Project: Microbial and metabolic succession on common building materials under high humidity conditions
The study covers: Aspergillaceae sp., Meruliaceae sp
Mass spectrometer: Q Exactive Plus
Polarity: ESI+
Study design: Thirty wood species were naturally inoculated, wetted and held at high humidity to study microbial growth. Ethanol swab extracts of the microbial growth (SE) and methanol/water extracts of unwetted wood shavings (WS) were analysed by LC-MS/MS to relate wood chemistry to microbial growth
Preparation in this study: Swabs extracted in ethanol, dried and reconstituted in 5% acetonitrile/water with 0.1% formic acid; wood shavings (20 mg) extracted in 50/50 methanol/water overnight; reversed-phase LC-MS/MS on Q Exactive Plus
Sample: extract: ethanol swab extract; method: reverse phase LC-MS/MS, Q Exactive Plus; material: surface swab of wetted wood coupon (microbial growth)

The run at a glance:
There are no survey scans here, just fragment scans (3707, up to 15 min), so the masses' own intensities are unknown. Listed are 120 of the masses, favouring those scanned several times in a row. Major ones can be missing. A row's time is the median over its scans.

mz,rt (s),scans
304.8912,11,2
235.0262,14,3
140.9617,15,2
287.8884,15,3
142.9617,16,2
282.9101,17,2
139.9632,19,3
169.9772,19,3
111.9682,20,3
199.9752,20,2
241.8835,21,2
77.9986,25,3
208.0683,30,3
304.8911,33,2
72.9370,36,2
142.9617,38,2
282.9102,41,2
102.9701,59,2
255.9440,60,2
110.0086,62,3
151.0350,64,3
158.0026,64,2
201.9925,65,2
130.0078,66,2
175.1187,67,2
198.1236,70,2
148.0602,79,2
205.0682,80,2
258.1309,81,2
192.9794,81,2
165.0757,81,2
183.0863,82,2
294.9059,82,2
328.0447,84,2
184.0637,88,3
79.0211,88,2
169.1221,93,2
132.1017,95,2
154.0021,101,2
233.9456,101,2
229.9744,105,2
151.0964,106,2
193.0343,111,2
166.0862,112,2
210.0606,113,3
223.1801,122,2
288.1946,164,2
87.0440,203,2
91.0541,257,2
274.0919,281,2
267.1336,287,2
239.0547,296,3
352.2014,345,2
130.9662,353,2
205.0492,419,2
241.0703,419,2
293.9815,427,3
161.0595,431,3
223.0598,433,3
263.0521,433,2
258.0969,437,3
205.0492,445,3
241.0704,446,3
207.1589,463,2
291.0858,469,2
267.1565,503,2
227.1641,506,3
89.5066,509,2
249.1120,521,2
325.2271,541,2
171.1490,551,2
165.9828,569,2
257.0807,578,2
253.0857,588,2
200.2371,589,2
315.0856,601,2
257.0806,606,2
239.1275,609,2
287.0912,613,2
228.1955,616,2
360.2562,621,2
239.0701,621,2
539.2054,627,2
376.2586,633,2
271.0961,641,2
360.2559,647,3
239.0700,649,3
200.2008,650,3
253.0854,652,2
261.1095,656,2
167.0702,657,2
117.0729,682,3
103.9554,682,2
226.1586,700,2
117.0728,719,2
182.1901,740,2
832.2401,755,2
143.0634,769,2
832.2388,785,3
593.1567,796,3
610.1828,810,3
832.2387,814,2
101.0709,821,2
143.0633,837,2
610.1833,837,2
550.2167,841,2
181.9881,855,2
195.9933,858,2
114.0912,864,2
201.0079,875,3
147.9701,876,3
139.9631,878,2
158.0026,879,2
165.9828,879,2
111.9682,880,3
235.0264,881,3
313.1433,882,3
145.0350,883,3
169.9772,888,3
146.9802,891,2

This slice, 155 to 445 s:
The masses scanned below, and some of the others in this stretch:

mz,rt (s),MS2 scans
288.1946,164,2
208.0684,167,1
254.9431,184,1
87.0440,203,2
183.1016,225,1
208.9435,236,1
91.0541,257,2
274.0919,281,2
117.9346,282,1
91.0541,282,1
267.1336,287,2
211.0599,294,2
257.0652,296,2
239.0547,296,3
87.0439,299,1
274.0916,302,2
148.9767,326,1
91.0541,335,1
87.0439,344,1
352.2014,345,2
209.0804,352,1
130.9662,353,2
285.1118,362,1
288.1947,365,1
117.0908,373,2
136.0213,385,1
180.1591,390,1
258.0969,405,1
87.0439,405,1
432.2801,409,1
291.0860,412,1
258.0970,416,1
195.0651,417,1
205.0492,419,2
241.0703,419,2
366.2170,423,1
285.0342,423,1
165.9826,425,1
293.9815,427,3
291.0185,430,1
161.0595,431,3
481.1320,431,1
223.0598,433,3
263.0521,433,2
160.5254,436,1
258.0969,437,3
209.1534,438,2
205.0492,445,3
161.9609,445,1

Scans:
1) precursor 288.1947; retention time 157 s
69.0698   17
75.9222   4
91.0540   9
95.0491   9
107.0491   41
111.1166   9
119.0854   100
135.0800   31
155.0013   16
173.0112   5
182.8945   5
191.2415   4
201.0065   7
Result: Assigned product ions: 119.0854 C9H11+, 107.0491 C7H7O+. C18H26NO2+; most likely C18H22O2 as [M+NH4]+. No structure assigned.
Possible structures for C18H22O2 [M+NH4]+ (probability): Dicumyl peroxide, CC(C)(OOC(C)(C)c1ccccc1)c1ccccc1 10% | other 90%

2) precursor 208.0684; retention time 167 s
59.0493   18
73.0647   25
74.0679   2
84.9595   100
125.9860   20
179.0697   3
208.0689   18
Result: By mass alone: 73.0647 C4H9O+, 59.0493 C3H7O+.

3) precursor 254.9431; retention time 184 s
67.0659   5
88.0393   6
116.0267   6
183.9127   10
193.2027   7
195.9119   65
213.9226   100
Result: Reads as inorganic or metal-containing ion.

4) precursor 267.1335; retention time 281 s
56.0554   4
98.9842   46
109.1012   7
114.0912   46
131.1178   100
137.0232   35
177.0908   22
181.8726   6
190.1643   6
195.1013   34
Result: Fragments: 195.1013 C11H15O3+, 137.0232 C7H5O3+, 131.1178 C6H15N2O+, 114.0912 C6H12NO+. C13H19N2O4+; most likely C13H18N2O4 as [M+H]+. No structure assigned. Likely class: Benzene and substituted derivatives.
Possible structures for C13H18N2O4 [M+H]+ (probability): CC(=O)NCCCCNC(=O)c1cccc(O)c1O (in silico) 12% | CC(=O)NCCCCNC(=O)c1ccc(O)cc1O (in silico) 3% | other 85%

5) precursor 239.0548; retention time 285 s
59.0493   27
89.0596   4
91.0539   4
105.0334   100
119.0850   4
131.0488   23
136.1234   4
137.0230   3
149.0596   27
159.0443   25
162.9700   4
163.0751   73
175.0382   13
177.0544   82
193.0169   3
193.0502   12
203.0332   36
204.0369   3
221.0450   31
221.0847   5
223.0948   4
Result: Assigned product ions: 221.0450 C11H9O5+, 203.0332 C11H7O4+, 177.0544 C10H9O3+, 149.0596 C9H9O2+, 105.0334 C7H5O+, 59.0493 C3H7O+. The ion is C11H11O6+.

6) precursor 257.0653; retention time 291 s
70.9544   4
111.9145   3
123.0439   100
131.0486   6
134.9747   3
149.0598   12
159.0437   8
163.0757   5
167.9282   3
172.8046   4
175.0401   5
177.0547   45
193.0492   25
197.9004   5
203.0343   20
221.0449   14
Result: Assigned product ions: 193.0492 C10H9O4+, 177.0547 C10H9O3+, 123.0439 C7H7O2+. C11H13O7+; most likely C11H12O7 as [M+H]+. No structure assigned.
Possible structures for C11H12O7 [M+H]+ (probability): 2-[(3,4-dihydroxyphenyl)methyl]-2-hydroxybutanedioic acid, O=C(O)CC(O)(Cc1ccc(O)c(O)c1)C(=O)O 23% | Piscidic Acid, O=C(O)C(O)C(O)(Cc1ccc(O)cc1)C(=O)O 8% | other 69%

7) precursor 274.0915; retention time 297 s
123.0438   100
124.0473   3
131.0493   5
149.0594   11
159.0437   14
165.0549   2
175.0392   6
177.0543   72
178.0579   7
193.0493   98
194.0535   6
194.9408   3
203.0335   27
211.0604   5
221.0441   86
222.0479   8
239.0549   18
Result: C11H16NO7+; most likely C11H12O7 as [M+NH4]+. No structure assigned.
Possible structures for C11H12O7 [M+NH4]+ (probability): 2-[(3,4-dihydroxyphenyl)methyl]-2-hydroxybutanedioic acid, O=C(O)CC(O)(Cc1ccc(O)c(O)c1)C(=O)O 23% | other 77%

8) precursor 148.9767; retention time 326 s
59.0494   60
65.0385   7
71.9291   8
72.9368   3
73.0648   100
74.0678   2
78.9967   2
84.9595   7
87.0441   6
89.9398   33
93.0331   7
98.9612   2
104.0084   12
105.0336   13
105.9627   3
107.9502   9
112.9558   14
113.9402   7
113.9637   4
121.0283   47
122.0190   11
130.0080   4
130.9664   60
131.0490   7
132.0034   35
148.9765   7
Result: Precursor loses H2O to 130.9664, 2 H2O to 112.9558.

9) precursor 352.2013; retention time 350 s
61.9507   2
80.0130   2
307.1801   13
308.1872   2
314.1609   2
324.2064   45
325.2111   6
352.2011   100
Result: Assigned product ions: 324.2064 C20H26N3O+, 307.1801 C20H23N2O+, 80.0130 C4H2NO+. C21H26N3O2+; most likely C21H25N3O2 as [M+H]+. No structure assigned.
Possible structures for C21H25N3O2 [M+H]+ (probability): CC1(C)C2CC34CCCN3CC2(CC12C(=O)Nc1ccccc12)NC4=O 36% | CC1(C)C2=Nc3ccccc3C2(O)CC23CN4CCCC4(CC21)C(=O)N3 7% | CC1(C)c2[nH]c3ccccc3c2CC23CN4CC(O)CC4(CC21)C(=O)N3 (in silico) 3% | other 54%

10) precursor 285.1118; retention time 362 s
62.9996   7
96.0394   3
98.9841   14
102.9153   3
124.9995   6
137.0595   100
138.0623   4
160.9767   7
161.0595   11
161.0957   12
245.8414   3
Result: Fragment formulas: 161.0957 C11H13O+, 161.0595 C10H9O2+, 137.0595 C8H9O2+. [M+H]+ of C17H16O4; a weak lead is 3,9-Dimethoxypterocarpan, COc1ccc2c(c1)OC1c3ccc(OC)cc3OCC21 or something close to it.
Possible structures for C17H16O4 [M+H]+ (probability): 3,9-Dimethoxypterocarpan, COc1ccc2c(c1)OC1c3ccc(OC)cc3OCC21 26% | Homopterocarpin, COc1ccc2c(c1)OCC1Oc3cc(OC)ccc3C21 15% | 2,9-dimethoxy-6a,11a-dihydro-6H-[1]benzofuro[3,2-c]chromene, COc1ccc2c(c1)OC1c3cc(OC)ccc3OCC21 4% | other 55%

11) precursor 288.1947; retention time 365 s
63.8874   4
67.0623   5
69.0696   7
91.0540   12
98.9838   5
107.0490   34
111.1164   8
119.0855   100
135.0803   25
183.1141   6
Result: Peaks explained: 135.0803 C9H11O+, 119.0855 C9H11+, 107.0490 C7H7O+, 91.0540 C7H7+. C18H26NO2+; most likely C18H22O2 as [M+NH4]+. No structure assigned.
Possible structures for C18H22O2 [M+NH4]+ (probability): Dicumyl peroxide, CC(C)(OOC(C)(C)c1ccccc1)c1ccccc1 10% | other 90%

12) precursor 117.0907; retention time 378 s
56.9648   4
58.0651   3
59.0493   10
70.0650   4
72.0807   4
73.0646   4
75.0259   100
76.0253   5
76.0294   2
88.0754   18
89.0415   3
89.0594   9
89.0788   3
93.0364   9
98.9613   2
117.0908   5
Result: The ion is C6H13O2+. This scan alone may not settle the call. Much of the strong signal is not assigned to this ion.

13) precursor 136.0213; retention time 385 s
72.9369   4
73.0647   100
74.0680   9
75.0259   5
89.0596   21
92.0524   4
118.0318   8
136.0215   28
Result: Unassigned.

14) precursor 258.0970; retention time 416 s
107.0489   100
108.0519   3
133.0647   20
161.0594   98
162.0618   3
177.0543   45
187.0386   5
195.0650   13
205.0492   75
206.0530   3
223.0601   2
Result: C11H16NO6+; most likely C11H12O6 as [M+NH4]+. No structure assigned.
Possible structures for C11H12O6 [M+NH4]+ (probability): Eucomic acid, O=C(O)CC(O)(Cc1ccc(O)cc1)C(=O)O 33% | other 67%

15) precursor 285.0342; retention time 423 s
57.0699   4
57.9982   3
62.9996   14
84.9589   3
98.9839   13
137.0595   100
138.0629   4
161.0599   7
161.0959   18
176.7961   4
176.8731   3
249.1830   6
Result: Candidate ion formulas, none certain: C13H14ClO3S+, score 0.23; C14H14KO2S+, score 0.08.

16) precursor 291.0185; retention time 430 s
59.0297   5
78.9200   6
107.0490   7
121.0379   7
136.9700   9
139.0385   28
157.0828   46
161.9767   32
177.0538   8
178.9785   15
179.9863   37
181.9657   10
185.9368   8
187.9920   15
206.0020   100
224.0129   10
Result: Precursor loses C5H7NO3 to 161.9767. By mass alone: 107.0490 C7H7O+.

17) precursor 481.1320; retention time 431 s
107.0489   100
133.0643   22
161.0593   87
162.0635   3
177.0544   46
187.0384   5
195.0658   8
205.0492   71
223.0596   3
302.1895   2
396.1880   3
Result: Assigned product ions: 205.0492 C11H9O4+, 195.0658 C10H11O4+, 177.0544 C10H9O3+, 161.0593 C10H9O2+, 133.0643 C9H9O+, 107.0489 C7H7O+. The ion is C22H25O12+.

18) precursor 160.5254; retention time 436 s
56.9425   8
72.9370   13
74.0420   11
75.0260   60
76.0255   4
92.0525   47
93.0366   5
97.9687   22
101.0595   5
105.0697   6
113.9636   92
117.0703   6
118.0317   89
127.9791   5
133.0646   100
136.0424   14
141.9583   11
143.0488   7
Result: Not annotated.

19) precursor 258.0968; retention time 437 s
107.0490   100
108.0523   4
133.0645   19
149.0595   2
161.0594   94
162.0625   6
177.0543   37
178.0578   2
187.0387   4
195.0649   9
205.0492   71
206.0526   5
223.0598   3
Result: Assigned product ions: 205.0492 C11H9O4+, 161.0594 C10H9O2+, 107.0490 C7H7O+. C11H16NO6+; most likely C11H12O6 as [M+NH4]+. No structure assigned.
Possible structures for C11H12O6 [M+NH4]+ (probability): Eucomic acid, O=C(O)CC(O)(Cc1ccc(O)cc1)C(=O)O 33% | other 67%

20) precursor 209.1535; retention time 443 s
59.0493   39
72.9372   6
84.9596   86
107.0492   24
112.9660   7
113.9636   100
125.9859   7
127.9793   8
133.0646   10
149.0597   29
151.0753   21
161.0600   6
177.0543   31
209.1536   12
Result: Ion formula probably C13H21O2+. Much of the strong signal is not assigned to this ion.

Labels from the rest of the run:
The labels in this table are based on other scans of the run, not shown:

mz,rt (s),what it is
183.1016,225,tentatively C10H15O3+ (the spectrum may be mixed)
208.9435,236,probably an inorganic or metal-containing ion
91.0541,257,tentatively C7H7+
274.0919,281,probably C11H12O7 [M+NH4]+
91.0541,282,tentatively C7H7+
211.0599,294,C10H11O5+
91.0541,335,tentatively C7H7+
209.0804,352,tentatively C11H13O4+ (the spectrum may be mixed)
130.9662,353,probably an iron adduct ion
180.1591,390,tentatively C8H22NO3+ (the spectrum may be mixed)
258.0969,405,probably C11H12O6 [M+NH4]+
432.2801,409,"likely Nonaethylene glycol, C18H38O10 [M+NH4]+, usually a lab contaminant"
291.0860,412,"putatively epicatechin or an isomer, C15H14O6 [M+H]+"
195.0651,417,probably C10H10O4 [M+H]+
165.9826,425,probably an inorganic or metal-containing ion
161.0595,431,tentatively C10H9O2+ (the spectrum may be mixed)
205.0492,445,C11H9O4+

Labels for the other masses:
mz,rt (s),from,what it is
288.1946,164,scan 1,probably C18H22O2 [M+NH4]+
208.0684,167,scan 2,unknown
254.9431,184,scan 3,probably an inorganic or metal-containing ion
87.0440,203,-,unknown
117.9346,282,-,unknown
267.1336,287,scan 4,probably C13H18N2O4 [M+H]+
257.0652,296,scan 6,probably C11H12O7 [M+H]+
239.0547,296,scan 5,C11H11O6+
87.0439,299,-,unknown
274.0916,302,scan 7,probably C11H12O7 [M+NH4]+
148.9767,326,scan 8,unknown
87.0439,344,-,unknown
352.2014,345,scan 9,probably C21H25N3O2 [M+H]+
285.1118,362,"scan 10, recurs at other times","tentatively 3,9-Dimethoxypterocarpan or an isomer, C17H16O4 [M+H]+ (perhaps background, or a peak's tail)"
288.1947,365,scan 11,probably C18H22O2 [M+NH4]+
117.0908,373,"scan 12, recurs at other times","probably C6H13O2+ (the spectrum may be mixed) (perhaps background, or a peak's tail)"
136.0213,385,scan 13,unknown
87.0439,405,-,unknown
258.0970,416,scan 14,probably C11H12O6 [M+NH4]+
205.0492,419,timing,probably [M+H-2H2O]+ of the molecule that gives 258.0970 (C11H12O6)
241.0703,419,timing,probably [M+H]+ of the molecule that gives 258.0970 (C11H12O6)
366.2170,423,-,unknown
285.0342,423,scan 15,unknown
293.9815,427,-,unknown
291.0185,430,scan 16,unknown
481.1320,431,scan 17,C22H25O12+
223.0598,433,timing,probably [M+H-H2O]+ of the molecule that gives 258.0969 (C11H12O6)
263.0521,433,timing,probably [M+Na]+ of the molecule that gives 258.0969 (C11H12O6)
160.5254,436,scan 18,unknown
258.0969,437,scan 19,probably C11H12O6 [M+NH4]+
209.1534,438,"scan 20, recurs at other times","tentatively C13H21O2+ (the spectrum may be mixed) (perhaps background, or a peak's tail)"
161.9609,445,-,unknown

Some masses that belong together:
- At 416 s, 3 masses probably come from one molecule, C11H12O6: 258.0970 [M+NH4]+, 241.0703 [M+H]+ and 205.0492 [M+H-2H2O]+.
- At 437 s, 3 masses probably come from one molecule, C11H12O6: 258.0969 [M+NH4]+, 263.0521 [M+Na]+ and 223.0598 [M+H-H2O]+.